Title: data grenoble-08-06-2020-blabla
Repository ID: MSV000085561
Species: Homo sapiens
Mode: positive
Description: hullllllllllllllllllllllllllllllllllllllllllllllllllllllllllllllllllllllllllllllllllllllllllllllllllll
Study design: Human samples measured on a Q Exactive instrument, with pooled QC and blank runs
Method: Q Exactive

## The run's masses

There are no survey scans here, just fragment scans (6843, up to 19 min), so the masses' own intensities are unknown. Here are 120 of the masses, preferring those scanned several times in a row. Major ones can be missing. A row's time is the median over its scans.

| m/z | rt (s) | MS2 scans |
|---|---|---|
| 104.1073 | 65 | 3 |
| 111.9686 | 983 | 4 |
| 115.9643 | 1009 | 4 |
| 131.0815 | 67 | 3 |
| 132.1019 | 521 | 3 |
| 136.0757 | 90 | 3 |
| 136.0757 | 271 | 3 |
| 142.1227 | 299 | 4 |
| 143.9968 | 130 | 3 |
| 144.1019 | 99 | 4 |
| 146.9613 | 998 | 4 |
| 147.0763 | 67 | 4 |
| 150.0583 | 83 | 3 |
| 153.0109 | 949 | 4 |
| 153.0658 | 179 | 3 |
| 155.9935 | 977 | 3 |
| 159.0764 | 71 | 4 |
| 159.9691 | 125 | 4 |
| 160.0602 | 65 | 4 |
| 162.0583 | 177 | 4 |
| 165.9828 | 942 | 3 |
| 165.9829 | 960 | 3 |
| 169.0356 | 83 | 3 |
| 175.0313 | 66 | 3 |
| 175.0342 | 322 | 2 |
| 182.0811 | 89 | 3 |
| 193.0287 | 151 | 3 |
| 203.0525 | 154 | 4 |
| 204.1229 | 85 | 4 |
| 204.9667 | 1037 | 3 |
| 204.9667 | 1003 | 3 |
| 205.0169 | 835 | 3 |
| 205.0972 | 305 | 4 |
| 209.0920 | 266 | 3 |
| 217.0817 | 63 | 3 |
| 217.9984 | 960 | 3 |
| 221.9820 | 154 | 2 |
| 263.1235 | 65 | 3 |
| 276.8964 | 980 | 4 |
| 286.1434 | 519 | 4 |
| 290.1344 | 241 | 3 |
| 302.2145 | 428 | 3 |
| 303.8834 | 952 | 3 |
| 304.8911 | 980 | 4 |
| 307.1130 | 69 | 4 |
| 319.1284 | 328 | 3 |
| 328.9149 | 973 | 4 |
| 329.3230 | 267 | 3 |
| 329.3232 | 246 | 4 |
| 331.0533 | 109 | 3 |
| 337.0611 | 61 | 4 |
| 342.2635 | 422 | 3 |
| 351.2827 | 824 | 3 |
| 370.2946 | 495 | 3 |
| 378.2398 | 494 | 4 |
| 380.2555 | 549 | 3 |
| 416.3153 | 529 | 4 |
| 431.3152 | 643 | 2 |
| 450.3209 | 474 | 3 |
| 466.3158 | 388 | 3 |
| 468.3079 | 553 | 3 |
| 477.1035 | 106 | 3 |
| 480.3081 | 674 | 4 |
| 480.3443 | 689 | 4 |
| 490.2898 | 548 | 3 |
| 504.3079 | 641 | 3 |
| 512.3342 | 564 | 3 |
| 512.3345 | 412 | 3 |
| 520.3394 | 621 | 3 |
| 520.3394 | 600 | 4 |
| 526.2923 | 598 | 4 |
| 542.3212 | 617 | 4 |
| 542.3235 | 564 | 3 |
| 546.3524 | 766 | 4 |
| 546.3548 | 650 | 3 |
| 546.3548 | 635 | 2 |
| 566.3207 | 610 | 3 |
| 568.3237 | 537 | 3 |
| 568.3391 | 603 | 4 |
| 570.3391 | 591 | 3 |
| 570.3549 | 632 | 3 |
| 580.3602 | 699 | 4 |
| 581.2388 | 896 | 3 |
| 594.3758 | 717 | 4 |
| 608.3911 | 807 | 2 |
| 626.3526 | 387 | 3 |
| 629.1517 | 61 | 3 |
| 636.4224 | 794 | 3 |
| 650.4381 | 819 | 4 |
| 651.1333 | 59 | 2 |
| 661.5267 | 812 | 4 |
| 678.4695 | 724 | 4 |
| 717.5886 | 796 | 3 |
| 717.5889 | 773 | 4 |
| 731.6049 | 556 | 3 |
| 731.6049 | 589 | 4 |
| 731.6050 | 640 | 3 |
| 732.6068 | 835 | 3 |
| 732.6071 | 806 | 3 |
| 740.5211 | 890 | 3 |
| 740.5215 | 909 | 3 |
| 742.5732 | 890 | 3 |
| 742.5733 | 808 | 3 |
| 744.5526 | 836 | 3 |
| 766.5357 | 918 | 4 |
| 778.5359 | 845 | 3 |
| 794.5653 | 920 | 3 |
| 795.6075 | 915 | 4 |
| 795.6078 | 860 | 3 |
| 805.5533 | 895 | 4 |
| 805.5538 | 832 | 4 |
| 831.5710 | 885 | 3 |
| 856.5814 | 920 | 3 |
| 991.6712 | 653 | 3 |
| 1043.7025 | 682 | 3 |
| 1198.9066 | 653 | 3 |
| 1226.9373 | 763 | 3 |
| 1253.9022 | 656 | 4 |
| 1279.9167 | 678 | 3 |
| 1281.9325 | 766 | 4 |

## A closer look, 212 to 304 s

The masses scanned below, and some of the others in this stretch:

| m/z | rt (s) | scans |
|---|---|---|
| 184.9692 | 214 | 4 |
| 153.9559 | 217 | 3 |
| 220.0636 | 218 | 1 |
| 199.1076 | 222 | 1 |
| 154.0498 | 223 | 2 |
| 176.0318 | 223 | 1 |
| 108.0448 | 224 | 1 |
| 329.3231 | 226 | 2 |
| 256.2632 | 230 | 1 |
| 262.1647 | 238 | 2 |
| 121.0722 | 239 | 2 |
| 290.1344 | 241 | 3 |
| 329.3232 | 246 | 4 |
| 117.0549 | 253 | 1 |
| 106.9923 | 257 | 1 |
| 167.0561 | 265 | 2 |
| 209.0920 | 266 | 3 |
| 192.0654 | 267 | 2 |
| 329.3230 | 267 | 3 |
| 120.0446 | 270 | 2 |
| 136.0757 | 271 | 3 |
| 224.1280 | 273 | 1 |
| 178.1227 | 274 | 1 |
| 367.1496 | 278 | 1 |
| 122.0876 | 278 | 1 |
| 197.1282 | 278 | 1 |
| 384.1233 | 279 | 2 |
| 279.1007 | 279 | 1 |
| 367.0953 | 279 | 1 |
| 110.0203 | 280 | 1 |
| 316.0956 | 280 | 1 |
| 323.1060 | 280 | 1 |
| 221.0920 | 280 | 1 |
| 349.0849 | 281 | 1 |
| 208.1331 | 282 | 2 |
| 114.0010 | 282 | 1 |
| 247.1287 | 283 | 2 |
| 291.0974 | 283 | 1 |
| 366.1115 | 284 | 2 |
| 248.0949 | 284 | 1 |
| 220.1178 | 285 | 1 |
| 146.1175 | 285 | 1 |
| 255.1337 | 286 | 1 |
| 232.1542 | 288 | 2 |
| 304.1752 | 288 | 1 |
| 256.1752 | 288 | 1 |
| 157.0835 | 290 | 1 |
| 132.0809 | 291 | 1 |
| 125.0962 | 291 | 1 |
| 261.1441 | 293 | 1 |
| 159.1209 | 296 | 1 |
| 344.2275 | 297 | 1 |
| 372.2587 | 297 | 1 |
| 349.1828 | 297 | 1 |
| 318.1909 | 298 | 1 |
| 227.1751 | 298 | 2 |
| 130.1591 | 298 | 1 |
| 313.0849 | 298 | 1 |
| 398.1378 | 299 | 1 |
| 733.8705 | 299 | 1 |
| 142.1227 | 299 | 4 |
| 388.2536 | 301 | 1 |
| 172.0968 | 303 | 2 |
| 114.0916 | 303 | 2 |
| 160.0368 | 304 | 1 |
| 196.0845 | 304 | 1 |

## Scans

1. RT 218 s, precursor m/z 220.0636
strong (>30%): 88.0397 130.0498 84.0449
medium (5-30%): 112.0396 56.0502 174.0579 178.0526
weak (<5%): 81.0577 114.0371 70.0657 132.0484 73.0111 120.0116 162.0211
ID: Likely formula C8H13NO4S ([M+H]+, ion C8H14NO4S+).
Peak assignments: 56.0502 C3H6N+; 84.0449 C4H6NO+; 88.0397 C3H6NO2+; 112.0396 C5H6NO2+; 130.0498 C5H8NO3+; 174.0579 C7H12NO2S+
Possible structures for C8H13NO4S [M+H]+ (probability): 13% N-acetylalliin, C=CCS(=O)CC(NC(C)=O)C(=O)O; 87% none of these

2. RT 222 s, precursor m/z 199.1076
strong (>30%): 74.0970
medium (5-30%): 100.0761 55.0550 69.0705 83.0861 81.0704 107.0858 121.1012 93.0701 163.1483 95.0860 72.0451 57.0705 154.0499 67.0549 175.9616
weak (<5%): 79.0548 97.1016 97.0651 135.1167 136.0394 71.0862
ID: Ion formula probably C9H15N2O3+.
Peak assignments: 55.0550 C4H7+; 57.0705 C4H9+; 67.0549 C5H7+; 69.0705 C5H9+; 71.0862 C5H11+; 72.0451 C3H6NO+; 74.0970 C4H12N+; 79.0548 C6H7+; 81.0704 C6H9+; 83.0861 C6H11+; 93.0701 C7H9+; 95.0860 C7H11+; 97.0651 C6H9O+; 97.1016 C7H13+; 100.0761 C5H10NO+; 107.0858 C8H11+; 136.0394 C7H6NO2+; 154.0499 C7H8NO3+

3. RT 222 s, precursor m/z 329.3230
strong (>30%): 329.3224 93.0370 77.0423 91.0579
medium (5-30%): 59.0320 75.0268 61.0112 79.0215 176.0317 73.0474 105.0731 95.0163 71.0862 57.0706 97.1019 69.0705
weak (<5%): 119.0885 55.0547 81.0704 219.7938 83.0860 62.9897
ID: Fragments with one fitting formula: 97.1019 C7H13+, 83.0860 C6H11+, 81.0704 C6H9+, 71.0862 C5H11+, 69.0705 C5H9+, 55.0547 C4H7+. Formula: undetermined. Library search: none.

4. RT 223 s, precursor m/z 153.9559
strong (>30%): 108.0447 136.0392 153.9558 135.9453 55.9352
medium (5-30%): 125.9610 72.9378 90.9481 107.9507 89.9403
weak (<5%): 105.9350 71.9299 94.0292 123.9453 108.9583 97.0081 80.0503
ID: Likely inorganic or metal-containing ion.

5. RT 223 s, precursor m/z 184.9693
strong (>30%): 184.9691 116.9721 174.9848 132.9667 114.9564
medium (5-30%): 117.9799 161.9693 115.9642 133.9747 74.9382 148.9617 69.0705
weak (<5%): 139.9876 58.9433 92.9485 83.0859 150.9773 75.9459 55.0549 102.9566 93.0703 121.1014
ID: Likely inorganic or metal-containing ion.

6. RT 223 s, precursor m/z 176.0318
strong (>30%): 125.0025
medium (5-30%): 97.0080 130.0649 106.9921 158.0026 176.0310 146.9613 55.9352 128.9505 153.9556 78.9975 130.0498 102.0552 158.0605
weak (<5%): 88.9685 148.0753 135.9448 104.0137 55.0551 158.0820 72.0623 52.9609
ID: Ion formula probably C7H7NNaO3+. Another ion of the same compound would help confirm this. Some main peaks are unassigned, so the spectrum may be mixed.

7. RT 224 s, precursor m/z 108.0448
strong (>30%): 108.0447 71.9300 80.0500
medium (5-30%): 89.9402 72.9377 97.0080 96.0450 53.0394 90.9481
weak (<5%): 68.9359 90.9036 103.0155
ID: Likely formula C6H5NO ([M+H]+, ion C6H6NO+).

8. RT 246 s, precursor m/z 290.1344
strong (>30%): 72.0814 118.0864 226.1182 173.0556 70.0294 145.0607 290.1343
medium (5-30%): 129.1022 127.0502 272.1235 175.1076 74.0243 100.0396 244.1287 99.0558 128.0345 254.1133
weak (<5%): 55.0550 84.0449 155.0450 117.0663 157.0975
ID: Likely formula C11H19N3O6 ([M+H]+, ion C11H20N3O6+). Class: Polypeptides.
Peak assignments: 55.0550 C4H7+; 70.0294 C3H4NO+; 72.0814 C4H10N+; 74.0243 C2H4NO2+; 84.0449 C4H6NO+; 99.0558 C4H7N2O+; 100.0396 C4H6NO2+; 118.0864 C5H12NO2+; 127.0502 C5H7N2O2+; 128.0345 C5H6NO3+; 129.1022 C6H13N2O+; 145.0607 C5H9N2O3+; 173.0556 C6H9N2O4+; 175.1076 C7H15N2O3+; 254.1133 C11H16N3O4+; 290.1343 C11H20N3O6+ precursor
Possible structures for C11H19N3O6 [M+H]+ (probability): 43% Asp-Gly-Val, CC(C)C(NC(=O)CNC(=O)C(N)CC(=O)O)C(=O)O; 57% none of these

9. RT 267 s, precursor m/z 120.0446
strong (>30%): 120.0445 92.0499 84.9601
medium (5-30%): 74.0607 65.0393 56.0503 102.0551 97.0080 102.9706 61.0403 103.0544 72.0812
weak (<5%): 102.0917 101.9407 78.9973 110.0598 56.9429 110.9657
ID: Ion formula C7H6NO+; adduct and structure open. Possibly formed in the source.
Peak assignments: 65.0393 C5H5+; 92.0499 C6H6N+; 120.0445 C7H6NO+ precursor

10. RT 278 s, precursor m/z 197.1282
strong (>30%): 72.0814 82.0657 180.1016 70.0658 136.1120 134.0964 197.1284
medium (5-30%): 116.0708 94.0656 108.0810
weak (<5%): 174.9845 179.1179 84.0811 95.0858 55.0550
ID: Ion formula C10H17N2O2+; adduct and structure open.
Peak assignments: 70.0658 C4H8N+; 72.0814 C4H10N+; 82.0657 C5H8N+; 94.0656 C6H8N+; 108.0810 C7H10N+; 116.0708 C5H10NO2+; 134.0964 C9H12N+; 136.1120 C9H14N+; 179.1179 C10H15N2O+; 180.1016 C10H14NO2+; 197.1284 C10H17N2O2+ precursor

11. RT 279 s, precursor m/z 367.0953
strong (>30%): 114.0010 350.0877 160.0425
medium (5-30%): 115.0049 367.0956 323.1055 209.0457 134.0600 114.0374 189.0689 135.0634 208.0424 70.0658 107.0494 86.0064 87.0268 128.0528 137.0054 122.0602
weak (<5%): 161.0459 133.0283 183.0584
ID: Likely formula C16H18N2O6S ([M+H]+, ion C16H19N2O6S+).
Peak assignments: 70.0658 C4H8N+; 86.0064 C3H4NS+; 87.0268 C4H7S+; 107.0494 C7H7O+; 114.0010 C4H4NOS+; 114.0374 C5H8NS+; 122.0602 C7H8NO+; 128.0528 C6H10NS+; 133.0283 C8H5O2+; 134.0600 C8H8NO+; 137.0054 C7H5OS+; 160.0425 C6H10NO2S+; 183.0584 C8H11N2OS+; 189.0689 C7H13N2O2S+; 208.0424 C10H10NO2S+; 209.0457 C10H9O5+; 367.0956 C16H19N2O6S+ precursor
Possible structures for C16H18N2O6S [M+H]+ (probability): 16% CC1(C)SC2C(NC(=O)C(O)c3ccc(O)cc3)C(=O)N2C1C(=O)O (in silico); 3% 4-Hydroxypenicillin V, CC1(C)SC2C(NC(=O)COc3ccc(O)cc3)C(=O)N2C1C(=O)O; 81% none of these

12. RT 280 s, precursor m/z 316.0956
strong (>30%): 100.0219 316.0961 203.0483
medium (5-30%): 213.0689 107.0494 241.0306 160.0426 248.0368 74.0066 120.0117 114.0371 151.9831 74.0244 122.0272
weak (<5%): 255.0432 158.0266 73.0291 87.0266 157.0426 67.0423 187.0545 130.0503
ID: Likely formula C12H17N3O5S ([M+H]+, ion C12H18N3O5S+). Class: Carboxylic acids and derivatives.
Peak assignments: 74.0066 C2H4NS+; 74.0244 C2H4NO2+; 100.0219 C4H6NS+; 107.0494 C7H7O+; 114.0371 C5H8NS+; 120.0117 C3H6NO2S+; 122.0272 C3H8NO2S+; 160.0426 C6H10NO2S+; 203.0483 C7H11N2O3S+; 213.0689 C9H13N2O2S+; 316.0961 C12H18N3O5S+ precursor

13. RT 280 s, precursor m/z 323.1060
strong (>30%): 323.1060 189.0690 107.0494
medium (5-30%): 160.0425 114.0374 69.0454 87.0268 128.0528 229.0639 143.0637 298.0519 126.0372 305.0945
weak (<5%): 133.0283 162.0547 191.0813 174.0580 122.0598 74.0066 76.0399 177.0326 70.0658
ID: Likely formula C15H18N2O4S ([M+H]+, ion C15H19N2O4S+).
Peak assignments: 69.0454 C3H5N2+; 70.0658 C4H8N+; 74.0066 C2H4NS+; 76.0399 C2H6NO2+; 87.0268 C4H7S+; 107.0494 C7H7O+; 114.0374 C5H8NS+; 122.0598 C7H8NO+; 126.0372 C6H8NS+; 128.0528 C6H10NS+; 133.0283 C8H5O2+; 143.0637 C6H11N2S+; 160.0425 C6H10NO2S+; 162.0547 C9H8NO2+; 174.0580 C7H12NO2S+; 177.0326 C5H9N2O3S+; 189.0690 C7H13N2O2S+; 191.0813 C10H11N2O2+; 229.0639 C9H13N2O3S+; 323.1060 C15H19N2O4S+ precursor

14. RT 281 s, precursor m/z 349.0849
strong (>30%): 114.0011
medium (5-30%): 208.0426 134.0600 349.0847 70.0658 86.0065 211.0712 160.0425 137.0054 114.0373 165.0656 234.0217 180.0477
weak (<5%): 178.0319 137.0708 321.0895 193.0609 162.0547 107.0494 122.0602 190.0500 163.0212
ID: Elutes with scan 11, and the two masses fit one molecule, C16H18N2O6S, as [M+H]+ there and [M+H-H2O]+ here. The ion is then C16H17N2O5S+.
Peak assignments: 70.0658 C4H8N+; 86.0065 C3H4NS+; 114.0011 C4H4NOS+; 114.0373 C5H8NS+; 134.0600 C8H8NO+; 137.0054 C7H5OS+; 160.0425 C6H10NO2S+; 165.0656 C8H9N2O2+; 178.0319 C9H8NOS+; 180.0477 C9H10NOS+; 208.0426 C10H10NO2S+; 211.0712 C9H11N2O4+; 234.0217 C11H8NO3S+; 349.0847 C16H17N2O5S+ precursor

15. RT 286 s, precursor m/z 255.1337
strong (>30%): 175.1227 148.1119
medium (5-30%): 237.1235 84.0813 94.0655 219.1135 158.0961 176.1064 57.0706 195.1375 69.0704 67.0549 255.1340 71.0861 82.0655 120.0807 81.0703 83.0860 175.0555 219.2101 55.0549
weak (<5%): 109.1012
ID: [M+H]+ of C12H18N2O4; best candidate, uncertain: pyrraline, NC(CCCCn1c(C=O)ccc1CO)C(=O)O. Class: Carboxylic acids and derivatives.
Peak assignments: 55.0549 C4H7+; 57.0706 C4H9+; 67.0549 C5H7+; 69.0704 C5H9+; 71.0861 C5H11+; 81.0703 C6H9+; 82.0655 C5H8N+; 83.0860 C6H11+; 84.0813 C5H10N+; 94.0655 C6H8N+; 109.1012 C8H13+; 120.0807 C8H10N+; 148.1119 C10H14N+; 158.0961 C11H12N+; 175.1227 C11H15N2+; 219.1135 C12H15N2O2+; 237.1235 C12H17N2O3+; 255.1340 C12H19N2O4+ precursor
Possible structures for C12H18N2O4 [M+H]+ (probability): 68% pyrraline, NC(CCCCn1c(C=O)ccc1CO)C(=O)O; 4% NC(CCCCc1cc(CO)[nH]c1C=O)C(=O)O; 28% none of these

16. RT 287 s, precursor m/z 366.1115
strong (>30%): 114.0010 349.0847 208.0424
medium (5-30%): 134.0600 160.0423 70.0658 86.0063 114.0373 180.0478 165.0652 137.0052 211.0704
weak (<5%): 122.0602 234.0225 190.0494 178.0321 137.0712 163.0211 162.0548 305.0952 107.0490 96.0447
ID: Amoxicillin, C16H19N3O5S, [M+H]+, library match (level 2). SMILES CC1(C)SC2C(NC(=O)C(N)c3ccc(O)cc3)C(=O)N2C1C(=O)O.
Peak assignments: 70.0658 C4H8N+; 86.0063 C3H4NS+; 96.0447 C5H6NO+; 107.0490 C7H7O+; 114.0010 C4H4NOS+; 114.0373 C5H8NS+; 122.0602 C7H8NO+ (*C(N)c1ccc(O)cc1); 134.0600 C8H8NO+; 137.0052 C7H5OS+; 137.0712 C7H9N2O+; 160.0423 C6H10NO2S+; 162.0548 C9H8NO2+; 163.0211 C9H7OS+; 178.0321 C9H8NOS+; 180.0478 C9H10NOS+; 208.0424 C10H10NO2S+; 234.0225 C11H8NO3S+

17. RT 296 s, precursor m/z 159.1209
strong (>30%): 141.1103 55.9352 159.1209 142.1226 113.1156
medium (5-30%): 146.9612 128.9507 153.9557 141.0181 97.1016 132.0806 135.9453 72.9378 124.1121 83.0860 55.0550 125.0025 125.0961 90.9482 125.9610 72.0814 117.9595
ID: Ion formula probably C8H16NO2+. The selected precursor is its M+1 isotope peak.

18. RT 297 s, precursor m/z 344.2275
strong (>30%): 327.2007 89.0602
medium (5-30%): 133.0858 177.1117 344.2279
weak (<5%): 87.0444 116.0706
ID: heptaethylene glycol, OCCOCCOCCOCCOCCOCCOCCO; C14H30O8, [M+NH4]+. No standard was run.
Peak assignments: 89.0602 C4H9O2+ (*CCOCCO); 133.0858 C6H13O3+ (*CCOCCOCCO); 177.1117 C8H17O4+ (*CCOCCOCCOCCO); 344.2279 C14H34NO8+ precursor
Possible structures for C14H30O8 [M+NH4]+ (probability): 94% heptaethylene glycol, OCCOCCOCCOCCOCCOCCOCCO; 6% none of these

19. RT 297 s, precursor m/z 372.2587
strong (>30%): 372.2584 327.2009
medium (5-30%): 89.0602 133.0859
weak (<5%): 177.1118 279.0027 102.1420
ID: Likely formula C16H34O8 ([M+NH4]+, ion C16H38NO8+).

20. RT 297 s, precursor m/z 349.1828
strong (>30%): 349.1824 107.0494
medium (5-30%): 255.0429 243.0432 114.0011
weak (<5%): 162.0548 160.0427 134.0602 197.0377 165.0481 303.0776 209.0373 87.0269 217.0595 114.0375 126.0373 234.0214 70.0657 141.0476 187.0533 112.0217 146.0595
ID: Appears at about the same time as scan 18, and together they fit one molecule, C14H30O8, as [M+NH4]+ there and [M+Na]+ here. So this ion is probably C14H30NaO8+.

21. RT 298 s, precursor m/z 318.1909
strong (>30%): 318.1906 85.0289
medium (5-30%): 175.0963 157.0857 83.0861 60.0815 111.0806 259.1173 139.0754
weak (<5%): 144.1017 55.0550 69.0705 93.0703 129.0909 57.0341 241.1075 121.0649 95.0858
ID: A weak lead: CAR 8:1;O2, C15H27NO6, [M+H]+.
Peak assignments: 55.0550 C4H7+; 60.0815 C3H10N+; 69.0705 C5H9+; 83.0861 C6H11+; 85.0289 C4H5O2+; 111.0806 C7H11O+; 139.0754 C8H11O2+; 144.1017 C7H14NO2+; 157.0857 C8H13O3+; 175.0963 C8H15O4+; 318.1906 C15H28NO6+ precursor

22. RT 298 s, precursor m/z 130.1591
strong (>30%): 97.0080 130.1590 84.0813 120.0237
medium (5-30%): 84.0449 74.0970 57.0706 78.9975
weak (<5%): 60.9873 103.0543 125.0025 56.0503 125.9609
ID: Ion formula probably C8H20N+. Some main peaks are unassigned, so the spectrum may be mixed.

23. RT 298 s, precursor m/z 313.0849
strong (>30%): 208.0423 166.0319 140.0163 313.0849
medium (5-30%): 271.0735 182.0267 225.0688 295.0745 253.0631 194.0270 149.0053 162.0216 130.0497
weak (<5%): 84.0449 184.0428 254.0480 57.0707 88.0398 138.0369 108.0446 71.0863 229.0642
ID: [M+H]+ of C13H16N2O5S, probably Acetaminophen mercapturate, CC(=O)Nc1ccc(O)c(SCC(NC(C)=O)C(=O)O)c1.
Peak assignments: 84.0449 C4H6NO+; 130.0497 C5H8NO3+ (*CC(NC(C)=O)C(=O)O); 140.0163 C6H6NOS+; 149.0053 C8H5OS+; 166.0319 C8H8NOS+; 182.0267 C8H8NO2S+ (*Sc1cc(NC(C)=O)ccc1O); 184.0428 C8H10NO2S+ (*Sc1cc(NC(C)=O)ccc1O); 194.0270 C9H8NO2S+; 208.0423 C10H10NO2S+; 313.0849 C13H17N2O5S+ precursor
Possible structures for C13H16N2O5S [M+H]+ (probability): 75% Acetaminophen mercapturate, CC(=O)Nc1ccc(O)c(SCC(NC(C)=O)C(=O)O)c1; 25% none of these

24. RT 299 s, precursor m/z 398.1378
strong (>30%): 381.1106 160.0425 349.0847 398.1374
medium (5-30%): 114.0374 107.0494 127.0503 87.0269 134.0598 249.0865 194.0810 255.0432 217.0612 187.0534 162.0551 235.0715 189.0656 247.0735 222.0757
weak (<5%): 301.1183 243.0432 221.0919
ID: Ion formula C17H24N3O6S+; adduct and structure open.

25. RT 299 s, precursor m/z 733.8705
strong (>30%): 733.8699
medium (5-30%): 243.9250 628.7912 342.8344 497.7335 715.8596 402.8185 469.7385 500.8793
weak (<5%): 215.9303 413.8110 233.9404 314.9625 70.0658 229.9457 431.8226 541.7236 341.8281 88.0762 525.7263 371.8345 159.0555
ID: Fragments with one fitting formula: 88.0762 C4H10NO+, 70.0658 C4H8N+. Formula: undetermined. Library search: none.

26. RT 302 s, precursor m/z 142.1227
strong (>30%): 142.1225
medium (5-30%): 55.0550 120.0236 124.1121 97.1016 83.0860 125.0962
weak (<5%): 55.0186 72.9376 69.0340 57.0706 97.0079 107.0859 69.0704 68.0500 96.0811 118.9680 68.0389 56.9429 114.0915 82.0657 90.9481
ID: [M+H-H2O]+ of C8H17NO2; a weak lead is Pregabalin, CC(C)CC(CN)CC(=O)O or something close to it.
Peak assignments: 55.0186 C3H3O+; 55.0550 C4H7+; 57.0706 C4H9+; 68.0500 C4H6N+; 69.0340 C4H5O+; 69.0704 C5H9+; 82.0657 C5H8N+; 83.0860 C6H11+; 96.0811 C6H10N+; 97.1016 C7H13+; 107.0859 C8H11+; 114.0915 C6H12NO+; 124.1121 C8H14N+; 125.0962 C8H13O+; 142.1225 C8H16NO+ precursor
Possible structures for C8H17NO2 [M+H-H2O]+ (probability): 49% Pregabalin, CC(C)CC(CN)CC(=O)O; 6% 3-(aminomethyl)-4-methylhexanoic acid, CCC(C)C(CN)CC(=O)O; 3% 5-aminooctanoic acid, CCCC(N)CCCC(=O)O; 3% 3-(aminomethyl)heptanoic acid, CCCCC(CN)CC(=O)O; 39% none of these

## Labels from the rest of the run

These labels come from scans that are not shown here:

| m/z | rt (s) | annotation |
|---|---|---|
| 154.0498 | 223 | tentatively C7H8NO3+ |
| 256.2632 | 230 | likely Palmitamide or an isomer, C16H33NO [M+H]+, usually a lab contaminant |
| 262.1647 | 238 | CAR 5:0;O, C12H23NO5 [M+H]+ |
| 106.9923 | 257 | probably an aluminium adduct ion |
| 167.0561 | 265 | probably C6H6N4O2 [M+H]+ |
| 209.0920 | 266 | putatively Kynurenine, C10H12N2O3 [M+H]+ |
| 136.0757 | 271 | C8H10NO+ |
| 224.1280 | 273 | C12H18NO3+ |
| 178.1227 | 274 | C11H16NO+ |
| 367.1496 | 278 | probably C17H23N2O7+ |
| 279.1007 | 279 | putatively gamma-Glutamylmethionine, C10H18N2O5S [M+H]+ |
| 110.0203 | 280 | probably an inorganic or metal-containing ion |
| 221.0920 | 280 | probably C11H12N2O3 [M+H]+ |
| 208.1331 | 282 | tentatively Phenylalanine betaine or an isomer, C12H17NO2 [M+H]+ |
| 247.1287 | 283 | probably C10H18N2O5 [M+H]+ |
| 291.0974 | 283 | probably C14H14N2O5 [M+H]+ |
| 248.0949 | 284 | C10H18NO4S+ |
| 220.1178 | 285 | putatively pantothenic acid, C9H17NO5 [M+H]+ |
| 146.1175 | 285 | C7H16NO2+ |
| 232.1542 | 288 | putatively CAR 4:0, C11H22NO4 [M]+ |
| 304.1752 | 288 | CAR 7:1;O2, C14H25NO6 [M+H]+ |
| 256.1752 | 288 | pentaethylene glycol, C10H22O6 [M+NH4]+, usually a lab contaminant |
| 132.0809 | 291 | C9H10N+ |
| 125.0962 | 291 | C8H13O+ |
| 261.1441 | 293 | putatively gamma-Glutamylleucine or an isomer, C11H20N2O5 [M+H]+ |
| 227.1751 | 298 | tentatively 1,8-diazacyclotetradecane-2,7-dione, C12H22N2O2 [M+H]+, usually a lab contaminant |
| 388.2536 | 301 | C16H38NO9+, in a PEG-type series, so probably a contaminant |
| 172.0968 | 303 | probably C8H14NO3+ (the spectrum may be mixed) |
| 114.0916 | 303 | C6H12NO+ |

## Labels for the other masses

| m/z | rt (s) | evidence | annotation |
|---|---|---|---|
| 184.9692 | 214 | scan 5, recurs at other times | probably an inorganic or metal-containing ion (perhaps background, or a peak's tail) |
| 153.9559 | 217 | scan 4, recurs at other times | probably an inorganic or metal-containing ion (perhaps background, or a peak's tail) |
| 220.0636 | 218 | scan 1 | probably C8H13NO4S [M+H]+ |
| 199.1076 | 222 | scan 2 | tentatively C9H15N2O3+ |
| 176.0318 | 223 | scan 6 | tentatively C7H7NNaO3+ (the spectrum may be mixed) |
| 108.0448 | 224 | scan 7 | probably C6H5NO [M+H]+ |
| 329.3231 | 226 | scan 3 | unlabelled |
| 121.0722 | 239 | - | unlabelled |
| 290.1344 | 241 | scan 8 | probably C11H19N3O6 [M+H]+ |
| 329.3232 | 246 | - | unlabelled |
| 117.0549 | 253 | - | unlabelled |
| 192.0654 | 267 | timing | probably [M+H-NH3]+ of the molecule that gives 209.0920 (putatively Kynurenine) |
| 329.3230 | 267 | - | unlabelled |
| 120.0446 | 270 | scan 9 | C7H6NO+ |
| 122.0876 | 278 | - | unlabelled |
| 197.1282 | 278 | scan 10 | C10H17N2O2+ |
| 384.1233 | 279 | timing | probably [M+NH4]+ of the molecule that gives 367.0953 (C16H18N2O6S) |
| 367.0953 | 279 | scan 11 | probably C16H18N2O6S [M+H]+ |
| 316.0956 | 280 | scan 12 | probably C12H17N3O5S [M+H]+ |
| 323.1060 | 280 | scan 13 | probably C15H18N2O4S [M+H]+ |
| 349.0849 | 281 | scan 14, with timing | probably [M+H-NH3]+ of the molecule that gives 366.1115 (putatively Amoxicillin) |
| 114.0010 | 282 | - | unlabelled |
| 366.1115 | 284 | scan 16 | putatively Amoxicillin, C16H19N3O5S [M+H]+ |
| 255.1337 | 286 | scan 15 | tentatively pyrraline, C12H18N2O4 [M+H]+ |
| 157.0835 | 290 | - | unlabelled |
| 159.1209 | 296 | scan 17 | perhaps an isotope peak of C8H16NO2+ |
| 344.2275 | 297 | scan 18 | heptaethylene glycol, C14H30O8 [M+NH4]+, usually a lab contaminant |
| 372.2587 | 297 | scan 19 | probably C16H34O8 [M+NH4]+ |
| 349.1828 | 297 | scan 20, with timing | probably [M+Na]+ of the molecule that gives 344.2275 (heptaethylene glycol), usually a lab contaminant |
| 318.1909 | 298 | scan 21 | tentatively CAR 8:1;O2, C15H27NO6 [M+H]+ |
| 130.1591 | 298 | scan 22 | tentatively C8H20N+ (the spectrum may be mixed) |
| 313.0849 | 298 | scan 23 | likely Acetaminophen mercapturate, C13H16N2O5S [M+H]+ |
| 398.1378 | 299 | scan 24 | probably C17H24N3O6S+ |
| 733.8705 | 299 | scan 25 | unlabelled |
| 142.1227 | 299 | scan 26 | tentatively Pregabalin or an isomer, C8H17NO2 [M+H-H2O]+ |
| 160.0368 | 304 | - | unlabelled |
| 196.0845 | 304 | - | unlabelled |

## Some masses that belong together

- At 266 s, 2 masses probably come from one molecule, putatively Kynurenine (C10H12N2O3): 209.0920 [M+H]+ and 192.0654 [M+H-NH3]+.
- At 279 s, 2 masses probably come from one molecule, C16H18N2O6S: 367.0953 [M+H]+ and 384.1233 [M+NH4]+.
- At 284 s, 2 masses probably come from one molecule, putatively Amoxicillin (C16H19N3O5S): 366.1115 [M+H]+ and 349.0849 [M+H-NH3]+.
- At 297 s, 2 masses probably come from one molecule, heptaethylene glycol (C14H30O8), usually a lab contaminant: 344.2275 [M+NH4]+ and 349.1828 [M+Na]+.